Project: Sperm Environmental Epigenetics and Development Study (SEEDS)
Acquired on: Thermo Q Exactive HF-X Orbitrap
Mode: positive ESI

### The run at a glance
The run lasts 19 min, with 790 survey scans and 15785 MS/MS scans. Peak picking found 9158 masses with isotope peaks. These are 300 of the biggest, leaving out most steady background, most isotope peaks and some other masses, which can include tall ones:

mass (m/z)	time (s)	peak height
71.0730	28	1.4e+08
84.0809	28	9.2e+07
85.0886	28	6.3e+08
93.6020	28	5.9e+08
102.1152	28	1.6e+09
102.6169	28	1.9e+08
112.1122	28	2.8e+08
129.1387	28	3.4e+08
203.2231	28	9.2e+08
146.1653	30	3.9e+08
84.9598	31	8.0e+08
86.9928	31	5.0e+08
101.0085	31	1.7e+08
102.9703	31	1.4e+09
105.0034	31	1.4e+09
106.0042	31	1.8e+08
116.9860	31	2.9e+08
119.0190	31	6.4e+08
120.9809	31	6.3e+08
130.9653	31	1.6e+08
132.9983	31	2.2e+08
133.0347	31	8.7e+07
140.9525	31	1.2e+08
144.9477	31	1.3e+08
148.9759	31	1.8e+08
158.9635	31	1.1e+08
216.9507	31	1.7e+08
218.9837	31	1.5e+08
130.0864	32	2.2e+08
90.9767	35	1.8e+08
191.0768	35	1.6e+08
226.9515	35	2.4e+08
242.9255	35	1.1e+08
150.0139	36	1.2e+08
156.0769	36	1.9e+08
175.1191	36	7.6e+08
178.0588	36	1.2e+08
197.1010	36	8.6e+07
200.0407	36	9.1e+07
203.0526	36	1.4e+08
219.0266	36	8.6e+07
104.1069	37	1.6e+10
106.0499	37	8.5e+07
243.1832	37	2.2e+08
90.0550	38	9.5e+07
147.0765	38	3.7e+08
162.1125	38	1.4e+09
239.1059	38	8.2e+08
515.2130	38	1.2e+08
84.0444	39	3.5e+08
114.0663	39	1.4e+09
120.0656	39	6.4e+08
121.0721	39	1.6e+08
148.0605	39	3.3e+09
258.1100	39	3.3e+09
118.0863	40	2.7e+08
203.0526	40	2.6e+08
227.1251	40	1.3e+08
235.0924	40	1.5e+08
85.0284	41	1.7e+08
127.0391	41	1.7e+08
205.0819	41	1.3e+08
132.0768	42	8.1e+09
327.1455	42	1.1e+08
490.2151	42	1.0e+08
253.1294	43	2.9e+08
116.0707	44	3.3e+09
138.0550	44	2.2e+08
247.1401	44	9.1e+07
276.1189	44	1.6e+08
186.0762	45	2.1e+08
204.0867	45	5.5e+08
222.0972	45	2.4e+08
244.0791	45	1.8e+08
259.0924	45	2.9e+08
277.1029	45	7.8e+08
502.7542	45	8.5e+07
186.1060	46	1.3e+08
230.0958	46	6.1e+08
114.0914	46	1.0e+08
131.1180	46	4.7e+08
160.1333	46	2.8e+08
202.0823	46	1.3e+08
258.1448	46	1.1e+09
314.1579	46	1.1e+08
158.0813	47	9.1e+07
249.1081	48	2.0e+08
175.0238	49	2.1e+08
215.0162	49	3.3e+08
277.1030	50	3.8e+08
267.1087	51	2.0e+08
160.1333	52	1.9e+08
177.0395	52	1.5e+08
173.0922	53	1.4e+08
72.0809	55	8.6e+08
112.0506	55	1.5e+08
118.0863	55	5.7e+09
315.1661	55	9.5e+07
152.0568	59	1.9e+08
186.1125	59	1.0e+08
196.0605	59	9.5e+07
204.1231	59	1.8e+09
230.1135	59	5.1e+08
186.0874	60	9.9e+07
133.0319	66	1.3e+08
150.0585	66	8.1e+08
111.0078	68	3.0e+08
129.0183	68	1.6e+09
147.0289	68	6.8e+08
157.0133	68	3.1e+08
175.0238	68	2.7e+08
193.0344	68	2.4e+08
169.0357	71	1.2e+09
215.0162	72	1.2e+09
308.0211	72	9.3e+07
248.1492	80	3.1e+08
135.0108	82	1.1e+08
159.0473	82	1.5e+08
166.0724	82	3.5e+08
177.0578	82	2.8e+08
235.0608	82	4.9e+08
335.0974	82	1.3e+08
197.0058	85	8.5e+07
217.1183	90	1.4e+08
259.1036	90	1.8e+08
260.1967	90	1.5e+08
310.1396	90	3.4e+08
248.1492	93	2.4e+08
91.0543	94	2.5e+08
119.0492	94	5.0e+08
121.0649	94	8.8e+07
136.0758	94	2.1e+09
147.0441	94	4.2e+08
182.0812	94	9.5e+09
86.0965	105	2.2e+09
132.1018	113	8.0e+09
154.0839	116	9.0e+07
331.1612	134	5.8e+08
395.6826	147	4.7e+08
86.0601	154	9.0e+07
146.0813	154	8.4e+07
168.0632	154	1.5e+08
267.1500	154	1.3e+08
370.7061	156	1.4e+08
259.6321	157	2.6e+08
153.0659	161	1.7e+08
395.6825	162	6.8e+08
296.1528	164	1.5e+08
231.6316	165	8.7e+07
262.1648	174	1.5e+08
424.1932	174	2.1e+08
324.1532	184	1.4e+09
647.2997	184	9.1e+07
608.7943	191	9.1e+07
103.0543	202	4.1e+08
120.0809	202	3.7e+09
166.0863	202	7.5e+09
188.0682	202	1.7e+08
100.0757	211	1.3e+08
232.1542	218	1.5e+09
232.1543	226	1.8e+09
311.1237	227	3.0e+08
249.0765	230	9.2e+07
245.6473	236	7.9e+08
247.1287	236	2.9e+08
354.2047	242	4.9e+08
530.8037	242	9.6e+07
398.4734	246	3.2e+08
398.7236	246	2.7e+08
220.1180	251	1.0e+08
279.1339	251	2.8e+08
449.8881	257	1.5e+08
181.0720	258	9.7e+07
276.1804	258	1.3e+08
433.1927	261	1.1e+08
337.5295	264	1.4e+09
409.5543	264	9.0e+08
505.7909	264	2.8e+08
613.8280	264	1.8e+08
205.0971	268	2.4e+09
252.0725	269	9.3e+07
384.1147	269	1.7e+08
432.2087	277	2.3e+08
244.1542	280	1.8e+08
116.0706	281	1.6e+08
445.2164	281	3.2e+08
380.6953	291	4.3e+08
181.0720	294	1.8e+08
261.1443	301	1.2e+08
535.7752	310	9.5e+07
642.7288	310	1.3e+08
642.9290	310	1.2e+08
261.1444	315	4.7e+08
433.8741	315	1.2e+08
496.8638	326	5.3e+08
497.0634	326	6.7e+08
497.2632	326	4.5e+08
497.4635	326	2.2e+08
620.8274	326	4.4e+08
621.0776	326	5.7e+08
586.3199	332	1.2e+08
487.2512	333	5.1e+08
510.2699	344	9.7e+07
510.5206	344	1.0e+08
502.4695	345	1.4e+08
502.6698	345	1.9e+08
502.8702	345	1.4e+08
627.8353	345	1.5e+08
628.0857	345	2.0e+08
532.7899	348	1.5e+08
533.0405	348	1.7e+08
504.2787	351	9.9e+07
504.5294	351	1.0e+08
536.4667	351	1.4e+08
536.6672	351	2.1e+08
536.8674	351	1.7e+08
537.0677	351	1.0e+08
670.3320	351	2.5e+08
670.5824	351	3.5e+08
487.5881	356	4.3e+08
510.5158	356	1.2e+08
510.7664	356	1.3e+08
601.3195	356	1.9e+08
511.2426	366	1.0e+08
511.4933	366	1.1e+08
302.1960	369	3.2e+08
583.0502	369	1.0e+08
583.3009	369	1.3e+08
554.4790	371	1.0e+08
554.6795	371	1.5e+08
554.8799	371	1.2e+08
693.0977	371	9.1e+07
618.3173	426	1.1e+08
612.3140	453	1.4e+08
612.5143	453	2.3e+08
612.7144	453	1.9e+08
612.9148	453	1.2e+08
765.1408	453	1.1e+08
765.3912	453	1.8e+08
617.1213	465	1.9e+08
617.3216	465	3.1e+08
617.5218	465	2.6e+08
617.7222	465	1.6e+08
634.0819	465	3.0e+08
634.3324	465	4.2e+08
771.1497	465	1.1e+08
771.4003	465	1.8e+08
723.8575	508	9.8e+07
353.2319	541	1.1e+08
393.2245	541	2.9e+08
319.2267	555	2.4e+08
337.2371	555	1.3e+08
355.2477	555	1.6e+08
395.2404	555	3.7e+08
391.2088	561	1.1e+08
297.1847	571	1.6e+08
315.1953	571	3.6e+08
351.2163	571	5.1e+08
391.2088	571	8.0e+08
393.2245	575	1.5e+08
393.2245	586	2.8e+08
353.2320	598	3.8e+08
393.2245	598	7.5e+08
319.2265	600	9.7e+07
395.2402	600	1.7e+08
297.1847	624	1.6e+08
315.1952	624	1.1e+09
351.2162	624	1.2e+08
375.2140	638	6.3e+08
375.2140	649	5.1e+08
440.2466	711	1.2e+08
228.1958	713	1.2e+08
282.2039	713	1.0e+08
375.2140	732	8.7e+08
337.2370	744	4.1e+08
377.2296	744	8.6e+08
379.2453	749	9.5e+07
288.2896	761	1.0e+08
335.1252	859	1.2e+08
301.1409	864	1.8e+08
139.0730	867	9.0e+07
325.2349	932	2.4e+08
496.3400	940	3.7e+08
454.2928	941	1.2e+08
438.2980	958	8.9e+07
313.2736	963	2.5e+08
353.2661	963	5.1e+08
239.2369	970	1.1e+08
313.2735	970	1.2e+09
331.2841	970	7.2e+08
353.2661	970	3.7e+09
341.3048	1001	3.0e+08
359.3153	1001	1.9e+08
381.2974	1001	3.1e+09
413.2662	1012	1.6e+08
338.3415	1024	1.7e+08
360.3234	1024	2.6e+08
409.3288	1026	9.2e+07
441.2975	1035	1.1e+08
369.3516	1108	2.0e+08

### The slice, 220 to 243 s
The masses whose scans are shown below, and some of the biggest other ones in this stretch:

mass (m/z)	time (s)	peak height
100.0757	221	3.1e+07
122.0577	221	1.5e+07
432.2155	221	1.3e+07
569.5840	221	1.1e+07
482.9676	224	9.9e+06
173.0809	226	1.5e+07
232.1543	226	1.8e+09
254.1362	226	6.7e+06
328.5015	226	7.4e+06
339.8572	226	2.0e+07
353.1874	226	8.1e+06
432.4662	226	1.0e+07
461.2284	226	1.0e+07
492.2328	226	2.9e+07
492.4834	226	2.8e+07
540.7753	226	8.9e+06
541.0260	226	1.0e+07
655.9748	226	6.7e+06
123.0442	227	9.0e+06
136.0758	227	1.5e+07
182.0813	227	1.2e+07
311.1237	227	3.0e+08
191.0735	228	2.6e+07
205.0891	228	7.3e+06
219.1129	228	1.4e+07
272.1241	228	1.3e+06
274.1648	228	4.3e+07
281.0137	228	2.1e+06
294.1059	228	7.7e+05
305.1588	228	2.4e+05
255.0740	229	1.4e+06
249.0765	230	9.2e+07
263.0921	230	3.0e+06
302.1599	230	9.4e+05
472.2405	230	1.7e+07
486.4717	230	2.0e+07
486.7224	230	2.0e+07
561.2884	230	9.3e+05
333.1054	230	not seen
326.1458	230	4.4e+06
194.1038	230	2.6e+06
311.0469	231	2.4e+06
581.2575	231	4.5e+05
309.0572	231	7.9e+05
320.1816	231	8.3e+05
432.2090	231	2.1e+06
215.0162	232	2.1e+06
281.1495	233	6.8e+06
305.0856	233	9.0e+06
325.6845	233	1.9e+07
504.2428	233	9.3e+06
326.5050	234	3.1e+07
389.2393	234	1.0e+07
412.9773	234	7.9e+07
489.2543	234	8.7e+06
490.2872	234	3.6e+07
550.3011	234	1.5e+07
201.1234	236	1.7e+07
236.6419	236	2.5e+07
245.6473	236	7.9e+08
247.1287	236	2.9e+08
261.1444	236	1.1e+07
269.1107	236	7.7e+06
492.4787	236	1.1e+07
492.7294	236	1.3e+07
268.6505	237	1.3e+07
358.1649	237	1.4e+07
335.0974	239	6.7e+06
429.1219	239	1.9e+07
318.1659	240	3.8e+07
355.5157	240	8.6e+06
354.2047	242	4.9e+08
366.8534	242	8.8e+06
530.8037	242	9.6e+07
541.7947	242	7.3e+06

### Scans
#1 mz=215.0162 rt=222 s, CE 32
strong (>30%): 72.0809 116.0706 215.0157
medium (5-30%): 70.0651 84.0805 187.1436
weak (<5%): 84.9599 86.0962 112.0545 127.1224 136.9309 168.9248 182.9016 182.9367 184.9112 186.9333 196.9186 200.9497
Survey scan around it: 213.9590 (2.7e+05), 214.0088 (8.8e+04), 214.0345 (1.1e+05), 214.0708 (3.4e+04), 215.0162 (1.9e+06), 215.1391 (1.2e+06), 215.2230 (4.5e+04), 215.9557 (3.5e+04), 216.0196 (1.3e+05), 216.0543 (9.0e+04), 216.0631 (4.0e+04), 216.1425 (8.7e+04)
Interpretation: Ion formula probably C6H8NaO7+. Some main peaks are unassigned, so the spectrum may be mixed.

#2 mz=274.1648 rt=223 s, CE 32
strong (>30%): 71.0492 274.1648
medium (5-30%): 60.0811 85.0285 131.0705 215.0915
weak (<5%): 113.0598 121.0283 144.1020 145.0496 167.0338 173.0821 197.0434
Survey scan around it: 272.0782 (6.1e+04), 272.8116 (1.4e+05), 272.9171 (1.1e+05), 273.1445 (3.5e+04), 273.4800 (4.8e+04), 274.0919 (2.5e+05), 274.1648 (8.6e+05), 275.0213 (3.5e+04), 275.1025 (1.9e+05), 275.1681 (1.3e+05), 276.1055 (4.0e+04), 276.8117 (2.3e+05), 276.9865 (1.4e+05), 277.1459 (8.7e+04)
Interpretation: Likely formula C13H23NO5 ([M+H]+, ion C13H24NO5+). Confidence 0.72.
Peak formulas, by exact mass:
  274.1648 C13H24NO5+ precursor
  215.0915 C10H15O5+
  144.1020 C7H14NO2+
  131.0705 C6H11O3+
  113.0598 C6H9O2+
  85.0285 C4H5O2+
  71.0492 C4H7O+
  60.0811 C3H10N+

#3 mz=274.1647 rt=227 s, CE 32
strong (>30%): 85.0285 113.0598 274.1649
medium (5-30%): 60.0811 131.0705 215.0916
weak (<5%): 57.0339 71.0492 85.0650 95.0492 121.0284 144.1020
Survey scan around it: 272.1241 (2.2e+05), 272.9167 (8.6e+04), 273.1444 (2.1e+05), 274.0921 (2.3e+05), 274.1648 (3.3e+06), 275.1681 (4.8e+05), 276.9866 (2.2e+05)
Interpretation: Level 3: CAR 6:1;O | C13H23NO5 | [M+H]+. The places of the oxygens and of any double bond are not determined.
Peak formulas, by exact mass:
  274.1649 C13H24NO5+ precursor
  215.0916 C10H15O5+
  144.1020 C7H14NO2+
  131.0705 C6H11O3+
  113.0598 C6H9O2+
  95.0492 C6H7O+
  85.0285 C4H5O2+
  60.0811 C3H10N+

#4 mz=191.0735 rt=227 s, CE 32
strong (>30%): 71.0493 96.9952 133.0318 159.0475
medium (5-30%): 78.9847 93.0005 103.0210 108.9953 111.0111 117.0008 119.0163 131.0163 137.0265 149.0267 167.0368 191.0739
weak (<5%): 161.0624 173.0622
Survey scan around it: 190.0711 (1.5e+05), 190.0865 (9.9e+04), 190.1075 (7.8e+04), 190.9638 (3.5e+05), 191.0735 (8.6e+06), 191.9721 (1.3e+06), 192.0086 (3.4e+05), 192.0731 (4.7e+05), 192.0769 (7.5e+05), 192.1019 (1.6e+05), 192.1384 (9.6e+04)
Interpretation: Formula only (level 4): ion C8H15O3S+; adduct uncertain.
Peak formulas, by exact mass:
  191.0739 C8H15O3S+ precursor
  161.0624 C7H13O2S+
  159.0475 C7H11O2S+
  149.0267 C5H9O3S+
  137.0265 C4H9O3S+
  133.0318 C5H9O2S+
  131.0163 C5H7O2S+
  119.0163 C4H7O2S+
  117.0008 C4H5O2S+
  111.0111 C2H7O3S+
  108.9953 C2H5O3S+
  103.0210 C4H7OS+
  96.9952 CH5O3S+
  93.0005 C2H5O2S+
  78.9847 CH3O2S+
  71.0493 C4H7O+

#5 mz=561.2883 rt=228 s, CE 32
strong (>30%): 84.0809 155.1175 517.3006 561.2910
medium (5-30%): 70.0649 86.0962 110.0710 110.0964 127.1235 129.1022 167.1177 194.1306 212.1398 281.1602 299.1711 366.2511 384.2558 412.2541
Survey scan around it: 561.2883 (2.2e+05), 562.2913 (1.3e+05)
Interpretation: Fragments with one fitting formula: 167.1177 C9H15N2O+, 129.1022 C6H13N2O+, 127.1235 C7H15N2+, 110.0964 C7H12N+, 110.0710 C5H8N3+, 86.0962 C5H12N+, 84.0809 C5H10N+, 70.0649 C4H8N+. Possible markers: 110.0710 (histidine immonium), 86.0962 (leucine or isoleucine immonium), 84.0809 (lysine or pipecolate immonium). No formula scored well. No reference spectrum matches.

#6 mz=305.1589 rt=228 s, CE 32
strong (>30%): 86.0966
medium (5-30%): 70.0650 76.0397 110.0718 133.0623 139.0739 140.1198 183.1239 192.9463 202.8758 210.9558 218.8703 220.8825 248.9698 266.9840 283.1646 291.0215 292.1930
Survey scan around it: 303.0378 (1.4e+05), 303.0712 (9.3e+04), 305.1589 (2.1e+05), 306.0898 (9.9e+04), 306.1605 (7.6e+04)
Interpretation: Fragments with one fitting formula: 110.0718 C5H8N3+, 86.0966 C5H12N+, 76.0397 C2H6NO2+, 70.0650 C4H8N+. Possible markers: 110.0718 (histidine immonium), 86.0966 (leucine or isoleucine immonium). No formula scored well. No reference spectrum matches.

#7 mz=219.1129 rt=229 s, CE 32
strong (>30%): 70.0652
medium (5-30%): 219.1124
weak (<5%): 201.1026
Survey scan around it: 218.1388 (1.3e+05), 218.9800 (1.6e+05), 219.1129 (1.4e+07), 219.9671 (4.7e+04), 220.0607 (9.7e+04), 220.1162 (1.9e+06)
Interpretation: Composition C12H15N2O2+; not identified further. Confidence 0.97.
Peak formulas, by exact mass:
  219.1124 C12H15N2O2+ precursor
  70.0652 C4H8N+

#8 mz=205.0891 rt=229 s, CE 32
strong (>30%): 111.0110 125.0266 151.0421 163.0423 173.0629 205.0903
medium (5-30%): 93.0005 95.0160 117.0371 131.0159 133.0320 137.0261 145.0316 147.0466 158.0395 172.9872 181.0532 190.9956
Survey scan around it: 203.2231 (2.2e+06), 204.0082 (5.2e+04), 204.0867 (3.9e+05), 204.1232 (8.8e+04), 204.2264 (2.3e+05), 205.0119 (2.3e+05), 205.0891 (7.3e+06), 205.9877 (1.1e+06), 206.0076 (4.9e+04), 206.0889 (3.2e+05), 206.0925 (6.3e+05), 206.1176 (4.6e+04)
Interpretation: Level 4: C9H17O3S+.
Peak formulas, by exact mass:
  205.0903 C9H17O3S+ precursor
  173.0629 C8H13O2S+
  163.0423 C6H11O3S+
  151.0421 C5H11O3S+
  147.0466 C6H11O2S+
  145.0316 C6H9O2S+
  137.0261 C4H9O3S+
  133.0320 C5H9O2S+
  131.0159 C5H7O2S+
  125.0266 C3H9O3S+
  117.0371 C5H9OS+
  111.0110 C2H7O3S+
  95.0160 C2H7O2S+
  93.0005 C2H5O2S+

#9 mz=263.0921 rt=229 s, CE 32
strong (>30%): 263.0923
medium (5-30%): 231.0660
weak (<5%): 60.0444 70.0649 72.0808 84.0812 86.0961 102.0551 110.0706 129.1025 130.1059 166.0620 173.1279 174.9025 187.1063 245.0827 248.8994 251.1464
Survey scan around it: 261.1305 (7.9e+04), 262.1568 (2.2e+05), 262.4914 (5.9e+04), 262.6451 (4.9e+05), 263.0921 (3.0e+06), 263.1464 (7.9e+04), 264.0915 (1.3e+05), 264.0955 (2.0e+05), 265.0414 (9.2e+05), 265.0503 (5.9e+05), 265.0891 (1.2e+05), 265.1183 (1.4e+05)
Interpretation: Precursor loses H2O to 245.0827, CH4O to 231.0660. Fragments with one fitting formula: 129.1025 C6H13N2O+, 102.0551 C4H8NO2+, 86.0961 C5H12N+, 84.0812 C5H10N+, 72.0808 C4H10N+, 70.0649 C4H8N+, 60.0444 C2H6NO+. Possible markers: 86.0961 (leucine or isoleucine immonium), 84.0812 (lysine or pipecolate immonium), 70.0649 (proline immonium). No formula scored well. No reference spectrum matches.

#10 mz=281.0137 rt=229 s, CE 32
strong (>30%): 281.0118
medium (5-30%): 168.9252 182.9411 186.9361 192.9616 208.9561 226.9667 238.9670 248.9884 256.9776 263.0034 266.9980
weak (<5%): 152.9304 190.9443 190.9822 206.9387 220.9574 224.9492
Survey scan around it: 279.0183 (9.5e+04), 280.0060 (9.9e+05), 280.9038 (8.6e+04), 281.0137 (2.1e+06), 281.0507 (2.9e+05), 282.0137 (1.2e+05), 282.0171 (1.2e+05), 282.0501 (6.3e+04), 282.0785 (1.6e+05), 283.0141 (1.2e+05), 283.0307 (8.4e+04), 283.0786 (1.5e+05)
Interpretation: Reads as inorganic or metal-containing ion. Confidence 0.80.

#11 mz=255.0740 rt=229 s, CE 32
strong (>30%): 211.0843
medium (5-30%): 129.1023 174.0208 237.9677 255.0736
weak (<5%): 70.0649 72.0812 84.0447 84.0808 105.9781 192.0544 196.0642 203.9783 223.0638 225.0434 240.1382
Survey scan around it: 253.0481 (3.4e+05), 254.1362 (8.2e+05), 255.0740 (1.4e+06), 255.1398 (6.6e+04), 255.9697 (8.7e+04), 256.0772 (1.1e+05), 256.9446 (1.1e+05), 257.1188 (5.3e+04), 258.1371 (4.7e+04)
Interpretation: Precursor loses CO2 to 211.0843. Fragments with one fitting formula: 129.1023 C6H13N2O+. No formula scored well. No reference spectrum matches.

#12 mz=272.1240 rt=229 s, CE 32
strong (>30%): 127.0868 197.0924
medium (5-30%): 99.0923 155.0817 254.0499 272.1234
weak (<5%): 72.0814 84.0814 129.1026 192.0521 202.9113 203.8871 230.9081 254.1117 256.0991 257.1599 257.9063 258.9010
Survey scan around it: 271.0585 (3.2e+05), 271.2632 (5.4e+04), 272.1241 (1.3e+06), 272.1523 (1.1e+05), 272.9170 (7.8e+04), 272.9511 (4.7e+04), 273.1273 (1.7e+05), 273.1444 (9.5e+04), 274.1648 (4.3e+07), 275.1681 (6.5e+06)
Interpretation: Likely formula C11H17N3O5 ([M+H]+, ion C11H18N3O5+). Confidence 0.94.
Peak formulas, by exact mass:
  272.1234 C11H18N3O5+ precursor
  197.0924 C9H13N2O3+
  155.0817 C7H11N2O2+
  129.1026 C6H13N2O+
  127.0868 C6H11N2O+
  99.0923 C5H11N2+

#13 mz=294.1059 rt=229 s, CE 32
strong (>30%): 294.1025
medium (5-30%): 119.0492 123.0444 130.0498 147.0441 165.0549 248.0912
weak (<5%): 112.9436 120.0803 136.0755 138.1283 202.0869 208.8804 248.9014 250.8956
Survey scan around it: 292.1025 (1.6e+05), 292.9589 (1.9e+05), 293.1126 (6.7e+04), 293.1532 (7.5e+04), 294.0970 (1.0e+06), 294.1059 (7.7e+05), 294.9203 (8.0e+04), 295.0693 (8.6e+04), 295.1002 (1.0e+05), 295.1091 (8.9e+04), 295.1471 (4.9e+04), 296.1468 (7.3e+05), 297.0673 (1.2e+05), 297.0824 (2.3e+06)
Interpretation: Elutes with scan 12, and together they fit one molecule, C11H17N3O5, as [M+H]+ there and [M+Na]+ here. From this scan alone: Fragments with one fitting formula: 136.0755 C8H10NO+, 130.0498 C5H8NO3+, 123.0444 C7H7O2+. Possible markers: 136.0755 (tyrosine immonium). No formula scored well. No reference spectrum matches. The spectrum may be mixed.

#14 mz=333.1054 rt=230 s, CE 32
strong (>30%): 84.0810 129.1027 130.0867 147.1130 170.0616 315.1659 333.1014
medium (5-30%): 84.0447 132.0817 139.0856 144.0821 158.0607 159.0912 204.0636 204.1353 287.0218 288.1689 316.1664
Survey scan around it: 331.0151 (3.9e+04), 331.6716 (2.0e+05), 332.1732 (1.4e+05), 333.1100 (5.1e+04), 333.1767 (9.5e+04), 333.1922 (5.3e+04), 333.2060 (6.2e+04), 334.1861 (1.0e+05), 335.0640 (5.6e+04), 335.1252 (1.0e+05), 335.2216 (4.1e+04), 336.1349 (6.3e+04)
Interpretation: Precursor loses C5H7NO3 to 204.0636. Fragments with one fitting formula: 159.0912 C10H11N2+, 147.1130 C6H15N2O2+, 130.0867 C6H12NO2+, 129.1027 C6H13N2O+, 84.0810 C5H10N+, 84.0447 C4H6NO+. Possible markers: 159.0912 (tryptophan immonium), 84.0810 (lysine or pipecolate immonium), 84.0447 (glutamate or glutamine fragment). No formula scored well. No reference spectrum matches.

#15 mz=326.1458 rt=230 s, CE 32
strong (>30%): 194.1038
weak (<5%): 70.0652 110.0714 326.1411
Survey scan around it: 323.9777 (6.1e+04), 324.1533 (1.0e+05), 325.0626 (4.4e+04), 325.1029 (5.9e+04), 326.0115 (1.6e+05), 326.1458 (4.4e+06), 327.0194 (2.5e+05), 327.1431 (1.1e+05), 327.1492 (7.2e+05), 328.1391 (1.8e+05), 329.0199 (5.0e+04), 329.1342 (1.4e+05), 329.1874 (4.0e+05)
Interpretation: Composition C13H20N5O5+; not identified further. Confidence 0.96.
Peak formulas, by exact mass:
  194.1038 C8H12N5O+

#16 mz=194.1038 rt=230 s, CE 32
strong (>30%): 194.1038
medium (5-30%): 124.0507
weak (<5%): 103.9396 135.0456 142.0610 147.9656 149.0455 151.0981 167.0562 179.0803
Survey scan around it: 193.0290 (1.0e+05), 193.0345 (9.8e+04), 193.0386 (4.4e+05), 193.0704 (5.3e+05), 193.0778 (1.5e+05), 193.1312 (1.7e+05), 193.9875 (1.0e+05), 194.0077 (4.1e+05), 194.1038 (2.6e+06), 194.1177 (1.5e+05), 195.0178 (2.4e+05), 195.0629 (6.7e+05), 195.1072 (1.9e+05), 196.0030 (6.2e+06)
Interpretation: Likely formula C8H11N5O ([M+H]+, ion C8H12N5O+). Confidence 0.98.
Peak formulas, by exact mass:
  194.1038 C8H12N5O+ precursor
  179.0803 C7H9N5O+•
  151.0981 C7H11N4+
  149.0455 C6H5N4O+
  124.0507 C5H6N3O+
Possible structures for C8H11N5O [M+H]+ (probability):
  0.24 2-(dimethylamino)-3-methyl-7H-purin-6-one, CN(C)c1nc(=O)c2[nH]cnc2n1C
  0.14 CN(C)c1nc(O)c2c(ncn2C)n1
  0.10 2-(dimethylamino)-9-methyl-1H-purin-6-one, CN(C)c1nc2c(ncn2C)c(=O)[nH]1
  0.52 other

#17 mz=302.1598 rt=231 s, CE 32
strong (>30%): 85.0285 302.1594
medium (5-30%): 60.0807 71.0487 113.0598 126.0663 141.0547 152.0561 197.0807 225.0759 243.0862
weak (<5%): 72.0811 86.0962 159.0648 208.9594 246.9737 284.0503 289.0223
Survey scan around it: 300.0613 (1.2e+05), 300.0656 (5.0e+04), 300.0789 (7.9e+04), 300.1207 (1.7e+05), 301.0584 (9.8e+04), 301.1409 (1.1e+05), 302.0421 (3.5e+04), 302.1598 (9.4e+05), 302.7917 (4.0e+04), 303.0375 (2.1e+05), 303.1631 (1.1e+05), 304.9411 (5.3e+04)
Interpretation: Level 3: CAR 7:2;O2 | C14H23NO6 | [M+H]+. Only the carbons, unsaturation and extra oxygens of the chain are known.
Peak formulas, by exact mass:
  302.1594 C14H24NO6+ precursor
  243.0862 C11H15O6+
  225.0759 C11H13O5+
  197.0807 C10H13O4+
  159.0648 C7H11O4+
  152.0561 C4H10NO5+
  141.0547 C7H9O3+
  113.0598 C6H9O2+
  86.0962 C5H12N+
  85.0285 C4H5O2+
  72.0811 C4H10N+
  71.0487 C4H7O+
  60.0807 C3H10N+

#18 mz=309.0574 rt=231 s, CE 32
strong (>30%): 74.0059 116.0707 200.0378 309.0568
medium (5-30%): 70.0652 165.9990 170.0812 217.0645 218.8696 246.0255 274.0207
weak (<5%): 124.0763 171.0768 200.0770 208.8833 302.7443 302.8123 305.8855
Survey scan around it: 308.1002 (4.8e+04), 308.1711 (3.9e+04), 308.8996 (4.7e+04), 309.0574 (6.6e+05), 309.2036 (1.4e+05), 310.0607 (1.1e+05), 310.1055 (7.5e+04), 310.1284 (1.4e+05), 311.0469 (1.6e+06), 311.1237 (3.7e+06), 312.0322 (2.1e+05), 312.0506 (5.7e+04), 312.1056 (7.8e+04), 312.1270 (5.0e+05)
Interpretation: Likely formula C10H16N2O5S2 ([M+H]+, ion C10H17N2O5S2+). Confidence 0.99.
Peak formulas, by exact mass:
  309.0568 C10H17N2O5S2+ precursor
  274.0207 C10H12NO4S2+
  246.0255 C9H12NO3S2+
  217.0645 C8H13N2O3S+
  200.0378 C8H10NO3S+
  170.0812 C8H12NO3+
  165.9990 C4H8NO2S2+
  116.0707 C5H10NO2+
  74.0059 C2H4NS+
  70.0652 C4H8N+
Possible structures for C10H16N2O5S2 [M+H]+ (probability):
  0.22 NC(CSSCC(=O)O)C(=O)N1CCCC1C(=O)O (in silico)
  0.78 other

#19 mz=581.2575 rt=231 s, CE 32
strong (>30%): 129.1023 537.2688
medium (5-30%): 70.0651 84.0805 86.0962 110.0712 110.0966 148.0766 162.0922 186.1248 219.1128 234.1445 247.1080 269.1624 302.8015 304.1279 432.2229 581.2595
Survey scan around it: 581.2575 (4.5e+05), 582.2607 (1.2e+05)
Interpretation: Precursor loses CO2 to 537.2688. Fragments with one fitting formula: 129.1023 C6H13N2O+, 110.0966 C7H12N+, 110.0712 C5H8N3+, 86.0962 C5H12N+, 84.0805 C5H10N+, 70.0651 C4H8N+. Possible markers: 110.0712 (histidine immonium), 84.0805 (lysine or pipecolate immonium). Ranked ion formulas (unconfirmed): C23H42N4O11P+, score 0.45. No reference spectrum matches.

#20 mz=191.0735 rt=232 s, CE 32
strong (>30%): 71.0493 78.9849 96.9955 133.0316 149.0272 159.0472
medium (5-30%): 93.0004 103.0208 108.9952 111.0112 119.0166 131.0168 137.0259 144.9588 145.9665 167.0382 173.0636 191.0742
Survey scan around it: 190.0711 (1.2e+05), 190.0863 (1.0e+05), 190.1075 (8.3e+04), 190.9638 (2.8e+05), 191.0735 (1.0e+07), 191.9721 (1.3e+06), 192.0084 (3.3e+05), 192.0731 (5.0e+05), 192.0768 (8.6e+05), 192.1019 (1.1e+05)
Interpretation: Precursor ion composition C8H15O3S+; no structure assigned.
Peak formulas, by exact mass:
  191.0742 C8H15O3S+ precursor
  173.0636 C8H13O2S+
  159.0472 C7H11O2S+
  149.0272 C5H9O3S+
  137.0259 C4H9O3S+
  133.0316 C5H9O2S+
  131.0168 C5H7O2S+
  119.0166 C4H7O2S+
  111.0112 C2H7O3S+
  108.9952 C2H5O3S+
  103.0208 C4H7OS+
  96.9955 CH5O3S+
  93.0004 C2H5O2S+
  78.9849 CH3O2S+
  71.0493 C4H7O+

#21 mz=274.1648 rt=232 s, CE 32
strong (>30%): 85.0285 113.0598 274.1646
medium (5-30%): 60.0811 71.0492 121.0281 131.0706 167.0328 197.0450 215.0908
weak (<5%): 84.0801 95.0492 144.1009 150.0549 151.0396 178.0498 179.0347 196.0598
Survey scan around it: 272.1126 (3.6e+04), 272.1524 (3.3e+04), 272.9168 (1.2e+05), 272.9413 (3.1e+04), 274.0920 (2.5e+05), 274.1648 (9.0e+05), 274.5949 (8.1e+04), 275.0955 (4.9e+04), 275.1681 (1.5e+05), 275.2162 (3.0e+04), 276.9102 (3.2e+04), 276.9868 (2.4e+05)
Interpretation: Fragments are those of a acylcarnitine. Mass fits CAR 6:1;O, C13H23NO5, as [M+H]+.
Peak formulas, by exact mass:
  274.1646 C13H24NO5+ precursor
  215.0908 C10H15O5+
  150.0549 C8H8NO2+
  131.0706 C6H11O3+
  121.0281 C7H5O2+
  113.0598 C6H9O2+
  95.0492 C6H7O+
  85.0285 C4H5O2+
  84.0801 C5H10N+
  71.0492 C4H7O+
  60.0811 C3H10N+

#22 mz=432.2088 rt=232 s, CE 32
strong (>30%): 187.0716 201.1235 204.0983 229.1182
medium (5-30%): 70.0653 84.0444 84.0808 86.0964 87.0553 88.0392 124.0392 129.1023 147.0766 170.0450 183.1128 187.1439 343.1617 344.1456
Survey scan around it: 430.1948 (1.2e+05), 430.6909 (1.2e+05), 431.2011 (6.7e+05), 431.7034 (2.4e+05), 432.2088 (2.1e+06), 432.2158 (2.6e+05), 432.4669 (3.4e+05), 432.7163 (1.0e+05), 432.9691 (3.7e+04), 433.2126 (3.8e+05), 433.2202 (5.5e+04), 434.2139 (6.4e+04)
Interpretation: Likely formula C17H29N5O8 ([M+H]+, ion C17H30N5O8+). Confidence 0.98. Likely class: Polypeptides.
Peak formulas, by exact mass:
  344.1456 C14H22N3O7+
  343.1617 C14H23N4O6+
  229.1182 C10H17N2O4+
  204.0983 C7H14N3O4+
  201.1235 C9H17N2O3+
  187.1439 C9H19N2O2+
  187.0716 C7H11N2O4+
  183.1128 C9H15N2O2+
  170.0450 C7H8NO4+
  147.0766 C5H11N2O3+
  129.1023 C6H13N2O+
  124.0392 C6H6NO2+
  88.0392 C3H6NO2+
  87.0553 C3H7N2O+
  86.0964 C5H12N+
  84.0808 C5H10N+
  84.0444 C4H6NO+
  70.0653 C4H8N+

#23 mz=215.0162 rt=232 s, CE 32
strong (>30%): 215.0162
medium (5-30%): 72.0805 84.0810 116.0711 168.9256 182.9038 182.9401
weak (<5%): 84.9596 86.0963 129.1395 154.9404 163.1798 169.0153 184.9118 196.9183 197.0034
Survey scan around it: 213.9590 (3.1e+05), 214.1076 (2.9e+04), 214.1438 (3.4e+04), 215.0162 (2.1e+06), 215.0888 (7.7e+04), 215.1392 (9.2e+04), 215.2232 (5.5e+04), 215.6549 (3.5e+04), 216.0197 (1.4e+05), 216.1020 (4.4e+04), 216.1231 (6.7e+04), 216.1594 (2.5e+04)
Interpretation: No formula scored well. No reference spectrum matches.

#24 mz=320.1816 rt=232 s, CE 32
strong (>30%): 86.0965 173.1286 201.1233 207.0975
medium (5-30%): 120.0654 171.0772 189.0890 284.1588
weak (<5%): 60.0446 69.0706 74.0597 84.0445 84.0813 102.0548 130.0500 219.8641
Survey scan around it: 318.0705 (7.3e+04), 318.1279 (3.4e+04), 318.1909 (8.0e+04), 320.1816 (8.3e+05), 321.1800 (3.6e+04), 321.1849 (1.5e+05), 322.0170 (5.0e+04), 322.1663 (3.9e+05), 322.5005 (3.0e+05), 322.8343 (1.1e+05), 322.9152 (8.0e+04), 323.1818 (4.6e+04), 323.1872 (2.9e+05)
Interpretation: Likely formula C13H25N3O6 ([M+H]+, ion C13H26N3O6+). Confidence 0.98.
Peak formulas, by exact mass:
  207.0975 C7H15N2O5+
  201.1233 C9H17N2O3+
  189.0890 C10H11N3O+•
  173.1286 C8H17N2O2+
  171.0772 C7H11N2O3+
  130.0500 C5H8NO3+
  120.0654 C4H10NO3+
  86.0965 C5H12N+
  74.0597 C3H8NO+
  60.0446 C2H6NO+
Possible structures for C13H25N3O6 [M+H]+ (probability):
  0.21 Leu-Ser-Thr, CC(C)CC(N)C(=O)NC(CO)C(=O)NC(C(=O)O)C(C)O
  0.04 Ile-Ser-Thr, CCC(C)C(N)C(=O)NC(CO)C(=O)NC(C(=O)O)C(C)O
  0.75 other

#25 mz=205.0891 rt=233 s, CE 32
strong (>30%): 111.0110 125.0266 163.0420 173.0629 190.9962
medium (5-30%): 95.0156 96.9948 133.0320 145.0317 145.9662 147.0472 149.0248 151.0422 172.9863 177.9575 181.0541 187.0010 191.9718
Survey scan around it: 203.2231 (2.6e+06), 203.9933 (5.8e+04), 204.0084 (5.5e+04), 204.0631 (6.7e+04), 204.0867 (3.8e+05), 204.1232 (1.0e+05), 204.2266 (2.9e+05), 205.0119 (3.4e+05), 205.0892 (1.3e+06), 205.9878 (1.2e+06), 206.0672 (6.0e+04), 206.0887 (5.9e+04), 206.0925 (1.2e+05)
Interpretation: Precursor loses CH4O to 173.0629, C3H6 to 163.0420. No formula scored well. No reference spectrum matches.

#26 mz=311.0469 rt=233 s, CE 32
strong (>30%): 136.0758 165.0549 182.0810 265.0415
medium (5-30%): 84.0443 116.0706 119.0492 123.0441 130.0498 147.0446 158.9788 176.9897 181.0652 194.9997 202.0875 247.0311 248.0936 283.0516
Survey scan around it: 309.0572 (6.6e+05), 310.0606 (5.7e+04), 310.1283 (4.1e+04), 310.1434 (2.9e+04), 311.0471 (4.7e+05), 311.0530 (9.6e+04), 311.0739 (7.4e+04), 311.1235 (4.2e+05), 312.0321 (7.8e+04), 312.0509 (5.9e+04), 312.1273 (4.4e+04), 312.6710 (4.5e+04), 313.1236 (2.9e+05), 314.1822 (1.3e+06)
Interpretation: Precursor loses CH2O2 to 265.0415. Fragments with one fitting formula: 130.0498 C5H8NO3+, 116.0706 C5H10NO2+, 84.0443 C4H6NO+. Possible markers: 84.0443 (glutamate or glutamine fragment). No formula scored well. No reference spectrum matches. The spectrum may be mixed.

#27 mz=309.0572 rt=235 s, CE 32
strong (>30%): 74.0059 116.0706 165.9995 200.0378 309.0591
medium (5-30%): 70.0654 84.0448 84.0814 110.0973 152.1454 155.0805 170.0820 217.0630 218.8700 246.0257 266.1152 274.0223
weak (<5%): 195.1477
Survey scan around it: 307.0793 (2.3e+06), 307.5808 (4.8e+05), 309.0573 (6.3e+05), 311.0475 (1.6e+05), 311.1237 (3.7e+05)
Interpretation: Likely formula C10H16N2O5S2 ([M+H]+, ion C10H17N2O5S2+). Confidence 0.96.
Peak formulas, by exact mass:
  309.0591 C10H17N2O5S2+ precursor
  246.0257 C9H12NO3S2+
  200.0378 C8H10NO3S+
  170.0820 C8H12NO3+
  165.9995 C4H8NO2S2+
  116.0706 C5H10NO2+
  110.0973 C7H12N+
  84.0814 C5H10N+
  84.0448 C4H6NO+
  74.0059 C2H4NS+
  70.0654 C4H8N+
Possible structures for C10H16N2O5S2 [M+H]+ (probability):
  0.22 NC(CSSCC(=O)O)C(=O)N1CCCC1C(=O)O (in silico)
  0.78 other

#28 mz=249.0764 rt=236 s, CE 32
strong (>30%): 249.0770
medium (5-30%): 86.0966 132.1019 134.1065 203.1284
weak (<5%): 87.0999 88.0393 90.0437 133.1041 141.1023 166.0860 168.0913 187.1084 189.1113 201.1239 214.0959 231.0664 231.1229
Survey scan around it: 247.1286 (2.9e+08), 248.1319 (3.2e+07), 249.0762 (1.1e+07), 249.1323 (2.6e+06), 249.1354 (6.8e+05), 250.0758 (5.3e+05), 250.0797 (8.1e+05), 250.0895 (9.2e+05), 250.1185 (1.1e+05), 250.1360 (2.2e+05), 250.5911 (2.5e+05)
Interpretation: Precursor loses H2O to 231.0664. Fragments with one fitting formula: 141.1023 C7H13N2O+, 132.1019 C6H14NO2+, 88.0393 C3H6NO2+, 86.0966 C5H12N+. Possible markers: 86.0966 (leucine or isoleucine immonium). No formula scored well. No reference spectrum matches.

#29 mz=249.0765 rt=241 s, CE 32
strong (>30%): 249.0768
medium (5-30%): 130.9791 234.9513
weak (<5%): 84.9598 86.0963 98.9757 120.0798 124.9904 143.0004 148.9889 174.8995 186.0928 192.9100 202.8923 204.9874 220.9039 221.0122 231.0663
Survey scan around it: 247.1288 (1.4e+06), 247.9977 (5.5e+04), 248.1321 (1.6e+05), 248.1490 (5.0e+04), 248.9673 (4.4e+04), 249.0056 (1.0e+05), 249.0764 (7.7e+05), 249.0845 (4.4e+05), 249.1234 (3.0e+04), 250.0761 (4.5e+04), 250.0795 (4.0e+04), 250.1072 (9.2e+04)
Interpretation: Precursor loses H2O to 231.0663. Fragments with one fitting formula: 86.0963 C5H12N+. Possible markers: 86.0963 (leucine or isoleucine immonium). No formula scored well. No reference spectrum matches.

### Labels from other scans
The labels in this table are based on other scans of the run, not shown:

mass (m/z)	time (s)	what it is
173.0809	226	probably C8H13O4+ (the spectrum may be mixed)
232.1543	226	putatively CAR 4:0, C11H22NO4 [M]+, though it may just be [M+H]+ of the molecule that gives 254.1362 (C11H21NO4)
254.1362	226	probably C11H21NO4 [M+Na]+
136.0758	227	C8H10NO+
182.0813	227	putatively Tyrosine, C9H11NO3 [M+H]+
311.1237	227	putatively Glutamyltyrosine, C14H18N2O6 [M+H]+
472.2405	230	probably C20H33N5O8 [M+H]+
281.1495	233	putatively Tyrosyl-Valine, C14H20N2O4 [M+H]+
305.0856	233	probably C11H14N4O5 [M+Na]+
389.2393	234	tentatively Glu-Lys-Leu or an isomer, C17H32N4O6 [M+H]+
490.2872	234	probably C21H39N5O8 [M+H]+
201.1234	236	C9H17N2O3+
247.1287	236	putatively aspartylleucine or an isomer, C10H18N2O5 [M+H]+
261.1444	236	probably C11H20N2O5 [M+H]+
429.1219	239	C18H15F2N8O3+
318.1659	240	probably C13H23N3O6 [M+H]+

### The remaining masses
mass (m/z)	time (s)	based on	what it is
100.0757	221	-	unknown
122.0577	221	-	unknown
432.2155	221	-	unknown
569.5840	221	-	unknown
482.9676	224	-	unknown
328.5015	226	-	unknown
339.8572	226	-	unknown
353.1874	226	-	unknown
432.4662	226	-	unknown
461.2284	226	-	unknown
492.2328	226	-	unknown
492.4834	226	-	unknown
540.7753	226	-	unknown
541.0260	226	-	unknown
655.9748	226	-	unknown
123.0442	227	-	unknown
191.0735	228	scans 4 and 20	C8H15O3S+
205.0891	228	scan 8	C9H17O3S+
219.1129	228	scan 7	C12H15N2O2+
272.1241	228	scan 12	probably C11H17N3O5 [M+H]+
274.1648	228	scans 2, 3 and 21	CAR 6:1;O, C13H23NO5 [M+H]+
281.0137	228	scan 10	probably an inorganic or metal-containing ion
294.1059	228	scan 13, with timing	probably [M+Na]+ of the molecule that gives 272.1241 (C11H17N3O5)
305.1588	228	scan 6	unknown
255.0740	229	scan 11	unknown
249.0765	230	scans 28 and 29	unknown
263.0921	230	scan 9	unknown
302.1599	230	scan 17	CAR 7:2;O2, C14H23NO6 [M+H]+
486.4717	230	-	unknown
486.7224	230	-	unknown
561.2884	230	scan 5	unknown
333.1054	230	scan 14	unknown
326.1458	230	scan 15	C13H20N5O5+
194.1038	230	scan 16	probably C8H11N5O [M+H]+
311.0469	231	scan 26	unknown
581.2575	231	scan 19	unknown
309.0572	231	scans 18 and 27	probably C10H16N2O5S2 [M+H]+
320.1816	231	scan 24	probably C13H25N3O6 [M+H]+
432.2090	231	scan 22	probably C17H29N5O8 [M+H]+
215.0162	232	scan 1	tentatively C6H8NaO7+ (the spectrum may be mixed)
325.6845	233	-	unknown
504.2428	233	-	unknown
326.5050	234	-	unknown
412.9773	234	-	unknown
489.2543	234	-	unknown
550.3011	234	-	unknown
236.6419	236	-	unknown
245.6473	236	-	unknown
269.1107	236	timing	probably [M+Na]+ of the molecule that gives 247.1287 (putatively aspartylleucine or an isomer)
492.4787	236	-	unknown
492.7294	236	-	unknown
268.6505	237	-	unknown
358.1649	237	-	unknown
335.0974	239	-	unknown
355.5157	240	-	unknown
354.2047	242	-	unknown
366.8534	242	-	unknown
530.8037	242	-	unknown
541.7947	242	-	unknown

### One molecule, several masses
- At 228 s, 2 masses probably come from one molecule, C11H17N3O5: 272.1241 [M+H]+ and 294.1059 [M+Na]+.
- At 236 s, 2 masses probably come from one molecule, putatively aspartylleucine or an isomer (C10H18N2O5): 247.1287 [M+H]+ and 269.1107 [M+Na]+.